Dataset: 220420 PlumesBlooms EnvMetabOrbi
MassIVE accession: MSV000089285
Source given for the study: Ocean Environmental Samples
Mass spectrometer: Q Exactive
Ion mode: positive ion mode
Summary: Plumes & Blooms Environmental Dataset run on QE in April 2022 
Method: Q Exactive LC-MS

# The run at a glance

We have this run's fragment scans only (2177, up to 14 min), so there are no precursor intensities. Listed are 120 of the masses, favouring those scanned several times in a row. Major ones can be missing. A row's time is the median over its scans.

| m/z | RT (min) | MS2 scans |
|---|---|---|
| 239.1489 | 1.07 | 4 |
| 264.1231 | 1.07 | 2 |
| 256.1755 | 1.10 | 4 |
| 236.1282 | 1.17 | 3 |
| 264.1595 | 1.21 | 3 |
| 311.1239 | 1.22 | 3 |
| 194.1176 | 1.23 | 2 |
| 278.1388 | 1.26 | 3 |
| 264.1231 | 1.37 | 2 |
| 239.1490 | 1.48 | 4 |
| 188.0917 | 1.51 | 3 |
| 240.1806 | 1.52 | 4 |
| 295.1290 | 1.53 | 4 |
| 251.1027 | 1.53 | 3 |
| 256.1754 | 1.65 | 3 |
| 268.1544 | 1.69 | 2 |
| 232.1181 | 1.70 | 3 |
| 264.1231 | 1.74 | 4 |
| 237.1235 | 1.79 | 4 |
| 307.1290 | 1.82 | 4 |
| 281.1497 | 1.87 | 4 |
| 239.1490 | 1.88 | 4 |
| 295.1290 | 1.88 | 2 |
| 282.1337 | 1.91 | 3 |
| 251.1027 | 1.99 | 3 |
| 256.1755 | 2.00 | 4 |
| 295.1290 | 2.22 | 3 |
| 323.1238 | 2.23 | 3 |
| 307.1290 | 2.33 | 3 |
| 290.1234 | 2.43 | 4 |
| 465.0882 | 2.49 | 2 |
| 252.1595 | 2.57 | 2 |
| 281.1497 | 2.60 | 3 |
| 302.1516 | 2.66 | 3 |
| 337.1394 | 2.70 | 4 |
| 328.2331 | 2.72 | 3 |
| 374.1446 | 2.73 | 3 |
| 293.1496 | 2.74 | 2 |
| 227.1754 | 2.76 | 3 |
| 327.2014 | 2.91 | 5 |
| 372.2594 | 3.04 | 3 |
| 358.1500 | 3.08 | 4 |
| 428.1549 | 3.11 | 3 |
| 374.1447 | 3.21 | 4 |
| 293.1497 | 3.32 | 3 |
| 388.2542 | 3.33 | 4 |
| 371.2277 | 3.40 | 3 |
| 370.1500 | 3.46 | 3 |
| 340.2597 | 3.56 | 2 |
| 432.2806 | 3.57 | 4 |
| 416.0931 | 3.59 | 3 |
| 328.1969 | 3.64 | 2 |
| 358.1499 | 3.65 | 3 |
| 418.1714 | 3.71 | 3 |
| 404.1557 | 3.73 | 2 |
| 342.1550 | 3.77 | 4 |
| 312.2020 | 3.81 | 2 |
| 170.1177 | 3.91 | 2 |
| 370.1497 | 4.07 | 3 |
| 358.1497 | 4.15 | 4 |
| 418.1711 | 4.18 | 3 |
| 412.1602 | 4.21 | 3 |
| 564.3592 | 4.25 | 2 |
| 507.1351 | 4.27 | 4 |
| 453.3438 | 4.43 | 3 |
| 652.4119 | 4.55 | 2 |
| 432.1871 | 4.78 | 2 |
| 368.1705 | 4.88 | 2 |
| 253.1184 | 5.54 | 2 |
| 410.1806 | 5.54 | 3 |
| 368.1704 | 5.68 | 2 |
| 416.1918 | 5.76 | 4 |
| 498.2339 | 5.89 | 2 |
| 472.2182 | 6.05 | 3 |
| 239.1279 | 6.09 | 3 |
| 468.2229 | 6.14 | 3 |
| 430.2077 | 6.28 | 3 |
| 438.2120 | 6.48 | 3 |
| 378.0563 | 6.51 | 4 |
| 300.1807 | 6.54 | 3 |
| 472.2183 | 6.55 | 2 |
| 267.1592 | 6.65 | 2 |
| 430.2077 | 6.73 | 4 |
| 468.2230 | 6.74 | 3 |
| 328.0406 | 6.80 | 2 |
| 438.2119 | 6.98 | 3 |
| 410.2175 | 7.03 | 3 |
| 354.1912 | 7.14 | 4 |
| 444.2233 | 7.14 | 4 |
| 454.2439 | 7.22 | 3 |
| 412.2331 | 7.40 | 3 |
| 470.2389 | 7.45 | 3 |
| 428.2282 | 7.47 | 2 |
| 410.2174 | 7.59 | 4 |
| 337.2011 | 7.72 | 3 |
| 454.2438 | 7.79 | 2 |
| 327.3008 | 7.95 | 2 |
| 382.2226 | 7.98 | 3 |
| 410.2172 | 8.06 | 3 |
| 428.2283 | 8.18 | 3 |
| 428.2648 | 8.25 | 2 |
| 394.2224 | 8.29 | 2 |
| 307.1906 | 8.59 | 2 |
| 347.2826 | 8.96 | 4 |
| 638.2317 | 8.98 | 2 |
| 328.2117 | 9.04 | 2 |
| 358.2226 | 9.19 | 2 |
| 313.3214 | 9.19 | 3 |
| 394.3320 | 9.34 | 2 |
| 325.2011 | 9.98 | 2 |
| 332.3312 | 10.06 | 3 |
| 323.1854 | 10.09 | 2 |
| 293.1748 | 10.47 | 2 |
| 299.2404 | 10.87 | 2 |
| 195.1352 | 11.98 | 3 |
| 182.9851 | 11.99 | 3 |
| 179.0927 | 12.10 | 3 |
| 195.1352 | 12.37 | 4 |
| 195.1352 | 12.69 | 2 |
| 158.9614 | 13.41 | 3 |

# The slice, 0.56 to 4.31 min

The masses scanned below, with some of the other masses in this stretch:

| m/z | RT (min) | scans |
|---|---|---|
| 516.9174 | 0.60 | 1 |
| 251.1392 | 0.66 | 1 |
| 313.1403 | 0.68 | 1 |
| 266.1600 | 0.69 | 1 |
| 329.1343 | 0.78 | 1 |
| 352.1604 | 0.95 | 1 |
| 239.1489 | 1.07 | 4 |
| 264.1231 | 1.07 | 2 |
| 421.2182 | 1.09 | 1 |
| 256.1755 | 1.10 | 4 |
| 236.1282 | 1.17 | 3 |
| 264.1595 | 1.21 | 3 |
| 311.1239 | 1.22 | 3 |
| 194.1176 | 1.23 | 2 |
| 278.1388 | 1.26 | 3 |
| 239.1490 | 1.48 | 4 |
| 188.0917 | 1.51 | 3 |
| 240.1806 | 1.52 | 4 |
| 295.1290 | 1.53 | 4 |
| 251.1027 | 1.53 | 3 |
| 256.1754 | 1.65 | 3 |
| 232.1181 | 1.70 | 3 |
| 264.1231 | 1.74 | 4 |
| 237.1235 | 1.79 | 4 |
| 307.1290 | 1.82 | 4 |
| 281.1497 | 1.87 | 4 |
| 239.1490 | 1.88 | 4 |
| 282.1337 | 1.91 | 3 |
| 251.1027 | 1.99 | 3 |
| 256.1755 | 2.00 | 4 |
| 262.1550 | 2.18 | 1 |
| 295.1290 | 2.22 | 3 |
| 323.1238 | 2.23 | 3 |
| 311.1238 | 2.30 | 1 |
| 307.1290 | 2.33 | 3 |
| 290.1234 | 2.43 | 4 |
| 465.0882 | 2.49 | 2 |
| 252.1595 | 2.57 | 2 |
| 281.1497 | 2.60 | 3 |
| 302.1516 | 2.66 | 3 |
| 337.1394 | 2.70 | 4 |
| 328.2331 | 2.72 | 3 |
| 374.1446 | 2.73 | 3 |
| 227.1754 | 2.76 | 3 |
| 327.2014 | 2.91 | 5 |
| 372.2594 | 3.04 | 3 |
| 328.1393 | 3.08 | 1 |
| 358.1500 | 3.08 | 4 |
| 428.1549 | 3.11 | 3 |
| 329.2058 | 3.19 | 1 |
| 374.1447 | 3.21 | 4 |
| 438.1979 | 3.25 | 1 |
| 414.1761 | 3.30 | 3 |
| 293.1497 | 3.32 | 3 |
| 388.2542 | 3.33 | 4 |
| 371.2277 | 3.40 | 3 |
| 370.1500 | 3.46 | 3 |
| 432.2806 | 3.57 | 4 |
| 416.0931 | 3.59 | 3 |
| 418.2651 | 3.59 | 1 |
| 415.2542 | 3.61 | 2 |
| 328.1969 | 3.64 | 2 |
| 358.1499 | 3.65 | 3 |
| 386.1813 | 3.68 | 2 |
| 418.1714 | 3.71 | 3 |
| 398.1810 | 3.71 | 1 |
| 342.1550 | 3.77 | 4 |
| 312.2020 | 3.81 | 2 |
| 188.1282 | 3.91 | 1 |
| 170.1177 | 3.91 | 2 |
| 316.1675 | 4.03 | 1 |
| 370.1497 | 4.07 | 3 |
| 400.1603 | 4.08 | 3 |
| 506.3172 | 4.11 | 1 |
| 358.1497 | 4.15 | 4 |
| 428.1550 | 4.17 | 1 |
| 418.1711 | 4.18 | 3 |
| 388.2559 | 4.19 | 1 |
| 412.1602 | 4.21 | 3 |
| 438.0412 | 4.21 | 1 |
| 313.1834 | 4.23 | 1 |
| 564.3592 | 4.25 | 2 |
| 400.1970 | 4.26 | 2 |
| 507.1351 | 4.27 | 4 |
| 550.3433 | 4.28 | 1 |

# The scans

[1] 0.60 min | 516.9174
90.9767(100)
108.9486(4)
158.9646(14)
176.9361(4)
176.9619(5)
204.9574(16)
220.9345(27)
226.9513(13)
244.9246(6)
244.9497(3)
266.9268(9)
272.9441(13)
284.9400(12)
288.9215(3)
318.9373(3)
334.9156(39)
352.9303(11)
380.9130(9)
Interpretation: Reads as inorganic or metal-containing ion. Confidence 0.80.

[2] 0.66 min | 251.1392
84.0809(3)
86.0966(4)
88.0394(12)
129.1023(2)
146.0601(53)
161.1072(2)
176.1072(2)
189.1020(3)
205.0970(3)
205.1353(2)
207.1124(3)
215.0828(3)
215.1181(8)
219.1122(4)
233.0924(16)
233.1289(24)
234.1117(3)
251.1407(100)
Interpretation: Likely formula C13H18N2O3 ([M+H]+, ion C13H19N2O3+). Confidence 0.72.
Fragment ions: 251.1407 C13H19N2O3+ precursor; 233.1289 C13H17N2O2+ loss of H2O; 219.1122 C12H15N2O2+ loss of CH4O; 215.1181 C13H15N2O+ loss of 2 H2O; 207.1124 C11H15N2O2+ loss of C2H4O; 205.0970 C11H13N2O2+ loss of C2H6O; 189.1020 C11H13N2O+ loss of C2H6O2; 146.0601 C9H8NO+; 88.0394 C3H6NO2+; 86.0966 C5H12N+; 84.0809 C5H10N+

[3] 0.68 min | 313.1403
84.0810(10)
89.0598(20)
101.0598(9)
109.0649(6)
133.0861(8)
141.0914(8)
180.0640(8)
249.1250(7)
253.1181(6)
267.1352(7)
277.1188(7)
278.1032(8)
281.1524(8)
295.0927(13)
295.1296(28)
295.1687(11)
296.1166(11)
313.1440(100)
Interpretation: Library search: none. No formula scored well. Neutral losses: H2O to 295.1296, H2O + NH3 to 278.1032, 2 H2O to 277.1188, CH2O2 to 267.1352. Low-mass fragments fit 141.0914 C8H13O2+, 133.0861 C6H13O3+, 109.0649 C7H9O+, 101.0598 C5H9O2+, 89.0598 C4H9O2+, 84.0810 C5H10N+. Commonly read as 133.0861 (polyethylene glycol unit), 89.0598 (polyethylene glycol unit), 84.0810 (lysine or pipecolate immonium), though other structures fit.

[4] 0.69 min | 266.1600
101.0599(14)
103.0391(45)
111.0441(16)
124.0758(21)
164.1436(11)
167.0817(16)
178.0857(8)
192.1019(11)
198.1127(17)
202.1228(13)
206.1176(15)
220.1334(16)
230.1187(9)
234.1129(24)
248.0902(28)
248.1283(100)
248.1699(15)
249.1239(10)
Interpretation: Best ion formula, uncertain: C11H24NO6+. The call may need more than this one scan.

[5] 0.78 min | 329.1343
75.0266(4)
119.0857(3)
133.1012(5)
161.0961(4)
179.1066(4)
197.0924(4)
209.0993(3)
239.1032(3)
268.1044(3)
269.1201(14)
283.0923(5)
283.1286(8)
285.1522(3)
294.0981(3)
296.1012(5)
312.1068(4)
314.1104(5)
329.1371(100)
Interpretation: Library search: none. No formula scored well. Neutral losses: NH3 to 312.1068, CH2O2 to 283.1286, C2H6O to 283.0923, C5H8O4 to 197.0924. Low-mass fragments fit 133.1012 C10H13+, 119.0857 C9H11+.

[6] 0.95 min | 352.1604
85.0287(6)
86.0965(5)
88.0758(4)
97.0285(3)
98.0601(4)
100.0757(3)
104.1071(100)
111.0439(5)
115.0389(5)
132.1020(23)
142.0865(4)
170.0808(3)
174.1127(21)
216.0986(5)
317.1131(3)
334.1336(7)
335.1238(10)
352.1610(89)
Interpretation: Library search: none. Candidate ion formulas, none certain: C14H26NO9+ 0.76. If C14H26NO9+: fragments: 174.1127 C8H16NO3+, 115.0389 C5H7O3+, 111.0439 C6H7O2+, 85.0287 C4H5O2+.

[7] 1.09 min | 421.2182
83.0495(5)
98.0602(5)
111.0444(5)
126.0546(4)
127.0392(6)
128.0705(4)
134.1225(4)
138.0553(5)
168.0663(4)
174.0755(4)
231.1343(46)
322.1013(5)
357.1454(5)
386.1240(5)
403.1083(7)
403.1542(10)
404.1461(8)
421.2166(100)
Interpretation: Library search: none. Candidate ion formulas, none certain: C18H33N2O9+ 0.15. Low-mass fragments fit 138.0553 C7H8NO2+, 128.0705 C6H10NO2+, 127.0392 C6H7O3+, 111.0444 C6H7O2+, 98.0602 C5H8NO+, 83.0495 C5H7O+.

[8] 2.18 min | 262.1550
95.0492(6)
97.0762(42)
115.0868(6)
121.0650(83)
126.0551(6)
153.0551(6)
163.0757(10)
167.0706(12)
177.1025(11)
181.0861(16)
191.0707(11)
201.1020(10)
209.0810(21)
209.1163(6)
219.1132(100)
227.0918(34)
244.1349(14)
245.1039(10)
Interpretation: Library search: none. Candidate ion formulas, none certain: C14H20N3O2+ 0.22. Low-mass fragments fit 126.0551 C6H8NO2+, 121.0650 C8H9O+, 115.0868 C5H11N2O+, 97.0762 C5H9N2+, 95.0492 C6H7O+.

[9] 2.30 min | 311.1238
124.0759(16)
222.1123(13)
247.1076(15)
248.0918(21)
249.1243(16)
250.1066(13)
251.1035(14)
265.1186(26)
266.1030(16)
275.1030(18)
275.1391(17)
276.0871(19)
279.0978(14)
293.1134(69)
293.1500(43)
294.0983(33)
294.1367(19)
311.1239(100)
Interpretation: Likely formula C14H18N2O6 ([M+H]+, ion C14H19N2O6+). Confidence 0.86.
Fragment ions: 311.1239 C14H19N2O6+ precursor; 294.0983 C14H16NO6+ loss of NH3; 293.1134 C14H17N2O5+ loss of H2O; 279.0978 C13H15N2O5+ loss of CH4O; 276.0871 C14H14NO5+ loss of H2O + NH3; 275.1030 C14H15N2O4+ loss of 2 H2O; 266.1030 C13H16NO5+ loss of CH3NO; 265.1186 C13H17N2O4+ loss of CH2O2; 251.1035 C12H15N2O4+ loss of C2H4O2; 249.1243 C13H17N2O3+ loss of CH2O3; 248.0918 C13H14NO4+ loss of CH5NO2; 247.1076 C13H15N2O3+ loss of CH2O2 + H2O; 222.1123 C12H16NO3+ loss of C2H3NO3; 124.0759 C7H10NO+

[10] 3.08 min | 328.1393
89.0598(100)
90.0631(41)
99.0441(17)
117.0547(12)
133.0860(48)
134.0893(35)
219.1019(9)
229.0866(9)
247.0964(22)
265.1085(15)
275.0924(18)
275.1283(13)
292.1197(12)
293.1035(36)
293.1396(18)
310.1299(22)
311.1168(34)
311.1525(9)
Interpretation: Likely formula C15H18O7 ([M+NH4]+, ion C15H22NO7+).

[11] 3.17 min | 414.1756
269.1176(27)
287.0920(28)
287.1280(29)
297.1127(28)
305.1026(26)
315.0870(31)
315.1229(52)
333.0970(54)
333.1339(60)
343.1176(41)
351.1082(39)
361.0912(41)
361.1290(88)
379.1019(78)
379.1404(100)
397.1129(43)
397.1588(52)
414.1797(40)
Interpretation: Likely formula C19H24O9 ([M+NH4]+, ion C19H28NO9+). Confidence 0.99.
Fragment ions: 414.1797 C19H28NO9+ precursor; 361.1290 C19H21O7+ loss of 2 H2O + NH3; 351.1082 C17H19O8+; 343.1176 C19H19O6+; 333.1339 C18H21O6+; 333.0970 C17H17O7+; 315.1229 C18H19O5+; 315.0870 C17H15O6+; 305.1026 C16H17O6+; 297.1127 C18H17O4+; 287.1280 C17H19O4+; 287.0920 C16H15O5+; 269.1176 C17H17O3+

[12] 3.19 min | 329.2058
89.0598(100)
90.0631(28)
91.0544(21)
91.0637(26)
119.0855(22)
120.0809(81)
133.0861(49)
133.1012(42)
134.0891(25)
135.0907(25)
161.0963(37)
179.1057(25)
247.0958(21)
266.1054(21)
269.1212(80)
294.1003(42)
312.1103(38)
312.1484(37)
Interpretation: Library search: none. No formula scored well. Low-mass fragments fit 133.1012 C10H13+, 133.0861 C6H13O3+, 120.0809 C8H10N+, 119.0855 C9H11+, 91.0544 C7H7+, 89.0598 C4H9O2+. Commonly read as 133.0861 (polyethylene glycol unit), 120.0809 (phenylalanine immonium), 91.0544 (benzyl or tropylium), though other structures fit.

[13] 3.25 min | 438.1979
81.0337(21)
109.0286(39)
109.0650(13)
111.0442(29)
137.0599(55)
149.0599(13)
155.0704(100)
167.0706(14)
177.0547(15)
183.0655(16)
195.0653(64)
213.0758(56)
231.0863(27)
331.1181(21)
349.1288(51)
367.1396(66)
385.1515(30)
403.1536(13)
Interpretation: Best ion formula, uncertain: C18H32NO11+. Confidence 0.75.
Fragment ions: 367.1396 C18H23O8+; 349.1288 C18H21O7+; 231.0863 C10H15O6+; 213.0758 C10H13O5+; 195.0653 C10H11O4+; 183.0655 C9H11O4+; 177.0547 C10H9O3+; 167.0706 C9H11O3+; 155.0704 C8H11O3+; 149.0599 C9H9O2+; 137.0599 C8H9O2+; 111.0442 C6H7O2+; 109.0650 C7H9O+; 109.0286 C6H5O2+; 81.0337 C5H5O+

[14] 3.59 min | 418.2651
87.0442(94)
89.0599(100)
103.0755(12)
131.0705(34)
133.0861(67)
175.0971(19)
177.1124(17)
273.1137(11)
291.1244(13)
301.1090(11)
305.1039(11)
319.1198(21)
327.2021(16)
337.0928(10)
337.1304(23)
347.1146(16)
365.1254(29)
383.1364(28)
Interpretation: Likely formula C17H36O10 ([M+NH4]+, ion C17H40NO10+). Confidence 0.75.
Possible structures for C17H36O10 [M+NH4]+ (probability): COC(O)COCCOCCOCCOCCOCCOCCOCCO (27%); not listed (73%)
Fragment ions: 327.2021 C14H31O8+ loss of C3H9NO2; 177.1124 C8H17O4+; 175.0971 C8H15O4+; 133.0861 C6H13O3+; 131.0705 C6H11O3+; 103.0755 C5H11O2+; 89.0599 C4H9O2+; 87.0442 C4H7O2+

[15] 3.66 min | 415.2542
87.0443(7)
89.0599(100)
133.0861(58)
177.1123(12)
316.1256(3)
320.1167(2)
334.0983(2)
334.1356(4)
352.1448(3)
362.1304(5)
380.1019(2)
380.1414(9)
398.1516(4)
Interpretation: [M+H]+ of C18H38O10, probably Nonaethylene glycol, OCCOCCOCCOCCOCCOCCOCCOCCOCCO. Confidence 0.88. Likely class: Organooxygen compounds.
Possible structures for C18H38O10 [M+H]+ (probability): Nonaethylene glycol, OCCOCCOCCOCCOCCOCCOCCOCCOCCO (88%); not listed (12%)
Fragment ions: 177.1123 C8H17O4+ (*CCOCCOCCOCCO); 133.0861 C6H13O3+ (*CCOCCOCCO); 89.0599 C4H9O2+ (*CCOCCO); 87.0443 C4H7O2+

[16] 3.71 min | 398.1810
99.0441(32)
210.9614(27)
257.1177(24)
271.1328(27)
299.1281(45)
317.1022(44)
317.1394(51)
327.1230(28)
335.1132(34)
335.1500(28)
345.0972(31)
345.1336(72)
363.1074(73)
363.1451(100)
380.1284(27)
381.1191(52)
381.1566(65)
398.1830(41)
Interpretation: Likely formula C19H24O8 ([M+NH4]+, ion C19H28NO8+). Confidence 0.97.
Fragment ions: 398.1830 C19H28NO8+ precursor; 363.1451 C19H23O7+ loss of H2O + NH3; 345.1336 C19H21O6+ loss of 2 H2O + NH3; 335.1500 C18H23O6+ loss of CH5NO2; 335.1132 C17H19O7+; 327.1230 C19H19O5+; 317.1394 C18H21O5+; 317.1022 C17H17O6+; 299.1281 C18H19O4+; 271.1328 C17H19O3+; 257.1177 C16H17O3+; 99.0441 C5H7O2+

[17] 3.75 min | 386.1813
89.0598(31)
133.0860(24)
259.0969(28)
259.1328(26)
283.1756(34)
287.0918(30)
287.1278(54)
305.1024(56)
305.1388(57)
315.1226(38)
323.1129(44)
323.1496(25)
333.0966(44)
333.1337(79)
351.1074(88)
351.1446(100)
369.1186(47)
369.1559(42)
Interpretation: Likely formula C18H24O8 ([M+NH4]+, ion C18H28NO8+). Confidence 0.97.
Fragment ions: 351.1446 C18H23O7+ loss of H2O + NH3; 333.1337 C18H21O6+ loss of 2 H2O + NH3; 323.1496 C17H23O6+ loss of CH5NO2; 323.1129 C16H19O7+; 315.1226 C18H19O5+; 305.1388 C17H21O5+; 305.1024 C16H17O6+; 287.1278 C17H19O4+; 287.0918 C16H15O5+; 259.1328 C16H19O3+; 259.0969 C15H15O4+; 133.0860 C6H13O3+; 89.0598 C4H9O2+

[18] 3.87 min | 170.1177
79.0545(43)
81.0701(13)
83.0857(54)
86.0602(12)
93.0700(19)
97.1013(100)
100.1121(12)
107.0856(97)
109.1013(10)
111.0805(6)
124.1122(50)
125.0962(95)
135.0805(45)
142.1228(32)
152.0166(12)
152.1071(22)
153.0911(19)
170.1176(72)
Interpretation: Composition C9H16NO2+; not identified further. Confidence 1.00.
Fragment ions: 170.1176 C9H16NO2+ precursor; 153.0911 C9H13O2+ loss of NH3; 152.1071 C9H14NO+ loss of H2O; 142.1228 C8H16NO+ loss of CO; 135.0805 C9H11O+ loss of H2O + NH3; 125.0962 C8H13O+ loss of CH3NO; 124.1122 C8H14N+ loss of CH2O2; 111.0805 C7H11O+ loss of C2H5NO; 109.1013 C8H13+ loss of CH3NO2; 107.0856 C8H11+ loss of CH5NO2; 100.1121 C6H14N+ loss of C3H2O2; 97.1013 C7H13+ loss of C2H3NO2; 93.0700 C7H9+ loss of C2H7NO2; 86.0602 C4H8NO+ loss of C5H8O; 83.0857 C6H11+ loss of C3H5NO2; 81.0701 C6H9+ loss of C3H7NO2; 79.0545 C6H7+ loss of C3H9NO2

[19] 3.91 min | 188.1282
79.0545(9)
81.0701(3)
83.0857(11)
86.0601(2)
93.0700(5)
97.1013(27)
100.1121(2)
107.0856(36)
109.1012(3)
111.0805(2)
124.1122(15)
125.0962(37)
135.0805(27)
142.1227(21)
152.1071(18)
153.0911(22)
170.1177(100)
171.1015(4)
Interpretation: Tentatively 9-amino-9-oxononanoic acid, NC(=O)CCCCCCCC(=O)O (C9H17NO3, [M+H]+). Confidence 0.53.
Possible structures for C9H17NO3 [M+H]+ (probability): 9-amino-9-oxononanoic acid, NC(=O)CCCCCCCC(=O)O (53%); 8-amino-7-oxononanoic acid, CC(N)C(=O)CCCCCC(=O)O (7%); 8-amino-2-methyl-8-oxooctanoic acid, CC(CCCCCC(N)=O)C(=O)O (5%); not listed (35%)
Fragment ions: 171.1015 C9H15O3+ loss of NH3; 170.1177 C9H16NO2+ loss of H2O; 153.0911 C9H13O2+ loss of H2O + NH3; 152.1071 C9H14NO+ loss of 2 H2O; 142.1227 C8H16NO+ loss of CH2O2; 135.0805 C9H11O+ loss of 2 H2O + NH3; 125.0962 C8H13O+ loss of CH5NO2; 124.1122 C8H14N+ loss of CH2O2 + H2O; 107.0856 C8H11+; 97.1013 C7H13+ loss of C2H5NO3; 93.0700 C7H9+; 83.0857 C6H11+; 79.0545 C6H7+

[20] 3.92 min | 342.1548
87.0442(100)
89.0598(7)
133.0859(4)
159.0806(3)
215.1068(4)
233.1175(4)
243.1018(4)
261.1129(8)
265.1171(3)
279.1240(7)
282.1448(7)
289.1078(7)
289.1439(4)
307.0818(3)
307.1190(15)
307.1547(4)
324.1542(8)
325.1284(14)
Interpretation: Likely formula C16H20O7 ([M+NH4]+, ion C16H24NO7+). Confidence 0.98.
Fragment ions: 325.1284 C16H21O7+ loss of NH3; 289.1078 C16H17O5+ loss of 2 H2O + NH3; 261.1129 C15H17O4+; 243.1018 C15H15O3+; 133.0859 C6H13O3+; 89.0598 C4H9O2+; 87.0442 C4H7O2+

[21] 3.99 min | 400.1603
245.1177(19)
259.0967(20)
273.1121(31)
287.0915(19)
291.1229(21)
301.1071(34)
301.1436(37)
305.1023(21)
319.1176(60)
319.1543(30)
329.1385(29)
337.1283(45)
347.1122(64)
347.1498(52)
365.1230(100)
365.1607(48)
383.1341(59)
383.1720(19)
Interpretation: Likely formula C18H22O9 ([M+NH4]+, ion C18H26NO9+). Confidence 0.99.
Fragment ions: 383.1341 C18H23O9+ loss of NH3; 365.1230 C18H21O8+ loss of H2O + NH3; 347.1122 C18H19O7+ loss of 2 H2O + NH3; 337.1283 C17H21O7+ loss of CH5NO2; 319.1176 C17H19O6+; 305.1023 C16H17O6+; 301.1071 C17H17O5+; 291.1229 C16H19O5+; 287.0915 C16H15O5+; 273.1121 C16H17O4+; 259.0967 C15H15O4+; 245.1177 C15H17O3+

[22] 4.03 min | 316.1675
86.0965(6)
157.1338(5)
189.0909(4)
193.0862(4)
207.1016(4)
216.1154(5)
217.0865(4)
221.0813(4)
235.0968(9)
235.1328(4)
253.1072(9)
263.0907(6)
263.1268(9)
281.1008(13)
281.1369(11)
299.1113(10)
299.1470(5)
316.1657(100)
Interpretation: Likely calcium adduct ion: CaC13H28N2O4+. Confidence 0.63.

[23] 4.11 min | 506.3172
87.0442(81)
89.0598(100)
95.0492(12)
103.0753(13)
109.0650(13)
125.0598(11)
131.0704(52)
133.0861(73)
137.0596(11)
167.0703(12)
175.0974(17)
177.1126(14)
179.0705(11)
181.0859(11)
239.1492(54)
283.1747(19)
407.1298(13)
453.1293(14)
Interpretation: Tentatively OCCOCCOCC(COCCOCCO)(COCCOCCO)COCCOCCO (C21H44O12, [M+NH4]+). Confidence 0.69.
Possible structures for C21H44O12 [M+NH4]+ (probability): OCCOCCOCC(COCCOCCO)(COCCOCCO)COCCOCCO (69%); not listed (31%)
Fragment ions: 283.1747 C12H27O7+; 239.1492 C10H23O6+; 181.0859 C10H13O3+; 179.0705 C10H11O3+; 177.1126 C8H17O4+; 175.0974 C8H15O4+; 167.0703 C9H11O3+; 137.0596 C8H9O2+; 133.0861 C6H13O3+; 131.0704 C6H11O3+; 125.0598 C7H9O2+; 109.0650 C7H9O+; 103.0753 C5H11O2+; 95.0492 C6H7O+; 89.0598 C4H9O2+; 87.0442 C4H7O2+

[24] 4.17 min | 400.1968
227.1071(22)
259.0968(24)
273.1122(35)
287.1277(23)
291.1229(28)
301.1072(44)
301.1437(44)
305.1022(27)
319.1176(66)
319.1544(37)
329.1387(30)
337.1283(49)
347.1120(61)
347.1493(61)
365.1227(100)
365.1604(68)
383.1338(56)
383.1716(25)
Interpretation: Likely formula C19H26O8 ([M+NH4]+, ion C19H30NO8+). Confidence 0.96.
Fragment ions: 365.1604 C19H25O7+ loss of H2O + NH3; 347.1493 C19H23O6+ loss of 2 H2O + NH3; 337.1283 C17H21O7+; 329.1387 C19H21O5+; 319.1544 C18H23O5+; 319.1176 C17H19O6+; 305.1022 C16H17O6+; 301.1437 C18H21O4+; 301.1072 C17H17O5+; 291.1229 C16H19O5+; 287.1277 C17H19O4+; 273.1122 C16H17O4+

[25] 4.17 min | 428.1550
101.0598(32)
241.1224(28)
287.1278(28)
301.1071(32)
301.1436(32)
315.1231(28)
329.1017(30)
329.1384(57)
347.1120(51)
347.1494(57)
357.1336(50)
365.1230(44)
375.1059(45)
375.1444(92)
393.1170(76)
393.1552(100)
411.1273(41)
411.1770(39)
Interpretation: Likely formula C19H22O10 ([M+NH4]+, ion C19H26NO10+). Confidence 0.90.
Fragment ions: 365.1230 C18H21O8+ loss of CH5NO2; 347.1120 C18H19O7+; 329.1017 C18H17O6+; 315.1231 C18H19O5+; 301.1436 C18H21O4+; 301.1071 C17H17O5+; 287.1278 C17H19O4+; 241.1224 C16H17O2+; 101.0598 C5H9O2+

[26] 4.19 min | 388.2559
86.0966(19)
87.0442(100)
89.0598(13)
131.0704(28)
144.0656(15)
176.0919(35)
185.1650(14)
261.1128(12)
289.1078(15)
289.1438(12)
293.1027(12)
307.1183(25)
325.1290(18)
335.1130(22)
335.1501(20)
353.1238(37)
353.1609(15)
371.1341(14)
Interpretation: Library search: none. No formula scored well. Low-mass fragments fit 144.0656 C6H10NO3+, 131.0704 C6H11O3+, 89.0598 C4H9O2+, 87.0442 C4H7O2+, 86.0966 C5H12N+. Commonly read as 86.0966 (leucine or isoleucine immonium), though other structures fit.

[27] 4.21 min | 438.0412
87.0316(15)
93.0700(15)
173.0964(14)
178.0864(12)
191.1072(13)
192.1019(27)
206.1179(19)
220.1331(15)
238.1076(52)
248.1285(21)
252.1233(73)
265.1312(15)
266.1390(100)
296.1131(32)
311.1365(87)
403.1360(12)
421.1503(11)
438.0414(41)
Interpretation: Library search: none. No formula scored well. Low-mass fragments fit 93.0700 C7H9+.

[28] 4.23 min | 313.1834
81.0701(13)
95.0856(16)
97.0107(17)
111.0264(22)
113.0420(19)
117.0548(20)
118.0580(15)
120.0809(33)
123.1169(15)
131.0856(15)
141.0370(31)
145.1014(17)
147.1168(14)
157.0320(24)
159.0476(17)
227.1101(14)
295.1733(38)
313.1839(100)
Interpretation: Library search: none. No formula scored well. Neutral losses: H2O to 295.1733. Low-mass fragments fit 147.1168 C11H15+, 123.1169 C9H15+, 117.0548 C5H9O3+, 95.0856 C7H11+, 81.0701 C6H9+.

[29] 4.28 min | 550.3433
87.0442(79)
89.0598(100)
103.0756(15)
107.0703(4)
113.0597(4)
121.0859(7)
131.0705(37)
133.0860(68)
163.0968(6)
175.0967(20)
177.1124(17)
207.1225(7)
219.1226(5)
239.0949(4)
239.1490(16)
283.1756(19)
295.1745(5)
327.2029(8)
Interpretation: Likely formula C23H48O13 ([M+NH4]+, ion C23H52NO13+). Confidence 0.85.
Fragment ions: 295.1745 C13H27O7+; 283.1756 C12H27O7+; 239.1490 C10H23O6+; 219.1226 C10H19O5+; 207.1225 C9H19O5+; 177.1124 C8H17O4+; 175.0967 C8H15O4+; 163.0968 C7H15O4+; 133.0860 C6H13O3+; 131.0705 C6H11O3+; 121.0859 C5H13O3+; 107.0703 C4H11O3+; 103.0756 C5H11O2+; 89.0598 C4H9O2+; 87.0442 C4H7O2+

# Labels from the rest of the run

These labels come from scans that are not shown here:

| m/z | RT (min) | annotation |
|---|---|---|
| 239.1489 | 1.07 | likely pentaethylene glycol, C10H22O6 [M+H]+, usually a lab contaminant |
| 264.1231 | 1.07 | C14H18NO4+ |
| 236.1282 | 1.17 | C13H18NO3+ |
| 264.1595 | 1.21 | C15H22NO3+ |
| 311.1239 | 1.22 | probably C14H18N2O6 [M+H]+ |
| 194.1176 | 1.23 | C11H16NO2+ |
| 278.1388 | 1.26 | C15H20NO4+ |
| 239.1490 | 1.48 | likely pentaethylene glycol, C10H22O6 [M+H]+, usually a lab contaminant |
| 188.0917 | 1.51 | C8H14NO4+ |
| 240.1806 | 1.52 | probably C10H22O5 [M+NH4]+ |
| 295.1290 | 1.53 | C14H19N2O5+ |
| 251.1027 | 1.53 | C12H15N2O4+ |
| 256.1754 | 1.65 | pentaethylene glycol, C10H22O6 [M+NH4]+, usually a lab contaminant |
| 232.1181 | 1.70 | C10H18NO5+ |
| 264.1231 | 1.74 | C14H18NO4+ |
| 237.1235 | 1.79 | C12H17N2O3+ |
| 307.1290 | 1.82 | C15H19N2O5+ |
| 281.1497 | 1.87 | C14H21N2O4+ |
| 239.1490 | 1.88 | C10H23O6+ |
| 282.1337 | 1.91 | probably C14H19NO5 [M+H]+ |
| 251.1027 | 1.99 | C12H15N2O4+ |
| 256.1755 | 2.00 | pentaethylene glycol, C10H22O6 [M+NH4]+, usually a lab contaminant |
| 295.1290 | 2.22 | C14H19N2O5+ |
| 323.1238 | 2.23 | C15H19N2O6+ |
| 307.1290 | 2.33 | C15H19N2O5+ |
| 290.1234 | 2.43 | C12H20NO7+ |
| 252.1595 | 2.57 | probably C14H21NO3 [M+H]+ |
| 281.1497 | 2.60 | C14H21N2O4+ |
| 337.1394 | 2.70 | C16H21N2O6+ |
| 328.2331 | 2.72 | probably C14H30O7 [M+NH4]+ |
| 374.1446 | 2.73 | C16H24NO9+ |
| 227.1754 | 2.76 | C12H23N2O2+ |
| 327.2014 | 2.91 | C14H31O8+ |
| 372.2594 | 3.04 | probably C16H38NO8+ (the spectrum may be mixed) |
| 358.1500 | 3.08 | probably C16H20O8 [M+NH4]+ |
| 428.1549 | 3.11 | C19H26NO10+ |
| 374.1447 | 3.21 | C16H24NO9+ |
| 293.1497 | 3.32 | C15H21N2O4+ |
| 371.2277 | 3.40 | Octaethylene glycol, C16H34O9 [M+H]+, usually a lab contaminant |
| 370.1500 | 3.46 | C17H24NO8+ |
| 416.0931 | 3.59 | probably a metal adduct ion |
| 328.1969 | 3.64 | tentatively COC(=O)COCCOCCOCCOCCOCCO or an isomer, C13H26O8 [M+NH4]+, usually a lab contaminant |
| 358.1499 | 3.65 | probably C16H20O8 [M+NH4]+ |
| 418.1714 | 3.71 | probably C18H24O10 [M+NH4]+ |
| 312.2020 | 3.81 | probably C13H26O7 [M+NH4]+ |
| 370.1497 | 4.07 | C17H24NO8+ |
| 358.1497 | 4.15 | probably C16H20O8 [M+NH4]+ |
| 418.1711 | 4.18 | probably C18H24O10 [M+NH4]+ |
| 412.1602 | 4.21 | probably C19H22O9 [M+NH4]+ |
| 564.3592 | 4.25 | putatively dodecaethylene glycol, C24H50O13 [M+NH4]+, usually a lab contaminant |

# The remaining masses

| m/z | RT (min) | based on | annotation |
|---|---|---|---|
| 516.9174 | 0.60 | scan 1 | probably an inorganic or metal-containing ion |
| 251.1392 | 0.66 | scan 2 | probably C13H18N2O3 [M+H]+ |
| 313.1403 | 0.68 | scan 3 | unknown |
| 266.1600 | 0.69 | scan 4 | tentatively C11H24NO6+ |
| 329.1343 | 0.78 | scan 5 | unknown |
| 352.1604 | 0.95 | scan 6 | unknown |
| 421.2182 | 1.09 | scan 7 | unknown |
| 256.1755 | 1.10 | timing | probably [M+NH4]+ of the molecule that gives 239.1489 (likely pentaethylene glycol), usually a lab contaminant |
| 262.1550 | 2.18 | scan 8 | unknown |
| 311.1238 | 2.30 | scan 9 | probably C14H18N2O6 [M+H]+ |
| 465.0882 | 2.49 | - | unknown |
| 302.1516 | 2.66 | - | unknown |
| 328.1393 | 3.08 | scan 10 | probably C15H18O7 [M+NH4]+ |
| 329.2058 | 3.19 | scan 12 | unknown |
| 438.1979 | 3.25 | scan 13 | tentatively C18H32NO11+ |
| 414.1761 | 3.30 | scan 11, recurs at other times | probably C19H24O9 [M+NH4]+ (perhaps background, or a peak's tail) |
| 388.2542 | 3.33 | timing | probably [M+NH4]+ of the molecule that gives 371.2277 (Octaethylene glycol), usually a lab contaminant |
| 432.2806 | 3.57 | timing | probably [M+NH4]+ of the molecule that gives 415.2542 (likely Nonaethylene glycol), usually a lab contaminant |
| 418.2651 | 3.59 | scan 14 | probably C17H36O10 [M+NH4]+, in a PEG-type series, so probably a contaminant |
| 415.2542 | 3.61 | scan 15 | likely Nonaethylene glycol, C18H38O10 [M+H]+, usually a lab contaminant |
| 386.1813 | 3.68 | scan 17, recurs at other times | probably C18H24O8 [M+NH4]+ (perhaps background, or a peak's tail) |
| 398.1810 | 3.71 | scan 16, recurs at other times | probably C19H24O8 [M+NH4]+ (perhaps background, or a peak's tail) |
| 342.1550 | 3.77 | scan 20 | probably C16H20O7 [M+NH4]+ |
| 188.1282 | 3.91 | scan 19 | tentatively 9-amino-9-oxononanoic acid, C9H17NO3 [M+H]+ |
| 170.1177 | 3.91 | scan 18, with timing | probably [M+H-H2O]+ of the molecule that gives 188.1282 (tentatively 9-amino-9-oxononanoic acid) |
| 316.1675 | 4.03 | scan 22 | probably a calcium adduct ion |
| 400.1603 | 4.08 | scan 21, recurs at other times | probably C18H22O9 [M+NH4]+ (perhaps background, or a peak's tail) |
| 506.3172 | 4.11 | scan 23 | tentatively OCCOCCOCC(COCCOCCO)(COCCOCCO)COCCOCCO, C21H44O12 [M+NH4]+, usually a lab contaminant |
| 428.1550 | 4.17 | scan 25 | probably C19H22O10 [M+NH4]+ |
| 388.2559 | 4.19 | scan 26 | unknown |
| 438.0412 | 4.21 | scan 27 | unknown |
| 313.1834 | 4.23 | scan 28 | unknown |
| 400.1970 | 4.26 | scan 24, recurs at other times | probably C19H26O8 [M+NH4]+ (perhaps background, or a peak's tail) |
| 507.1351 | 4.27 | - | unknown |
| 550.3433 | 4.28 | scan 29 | probably C23H48O13 [M+NH4]+, in a PEG-type series, so probably a contaminant |

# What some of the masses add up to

- At 1.07 min, 2 masses probably come from one molecule, likely pentaethylene glycol (C10H22O6), usually a lab contaminant: 239.1489 [M+H]+ and 256.1755 [M+NH4]+.
- At 3.40 min, 2 masses probably come from one molecule, Octaethylene glycol (C16H34O9), usually a lab contaminant: 371.2277 [M+H]+ and 388.2542 [M+NH4]+.
- At 3.61 min, 2 masses probably come from one molecule, likely Nonaethylene glycol (C18H38O10), usually a lab contaminant: 415.2542 [M+H]+ and 432.2806 [M+NH4]+.
- At 3.91 min, 2 masses probably come from one molecule, tentatively 9-amino-9-oxononanoic acid (C9H17NO3): 188.1282 [M+H]+ and 170.1177 [M+H-H2O]+.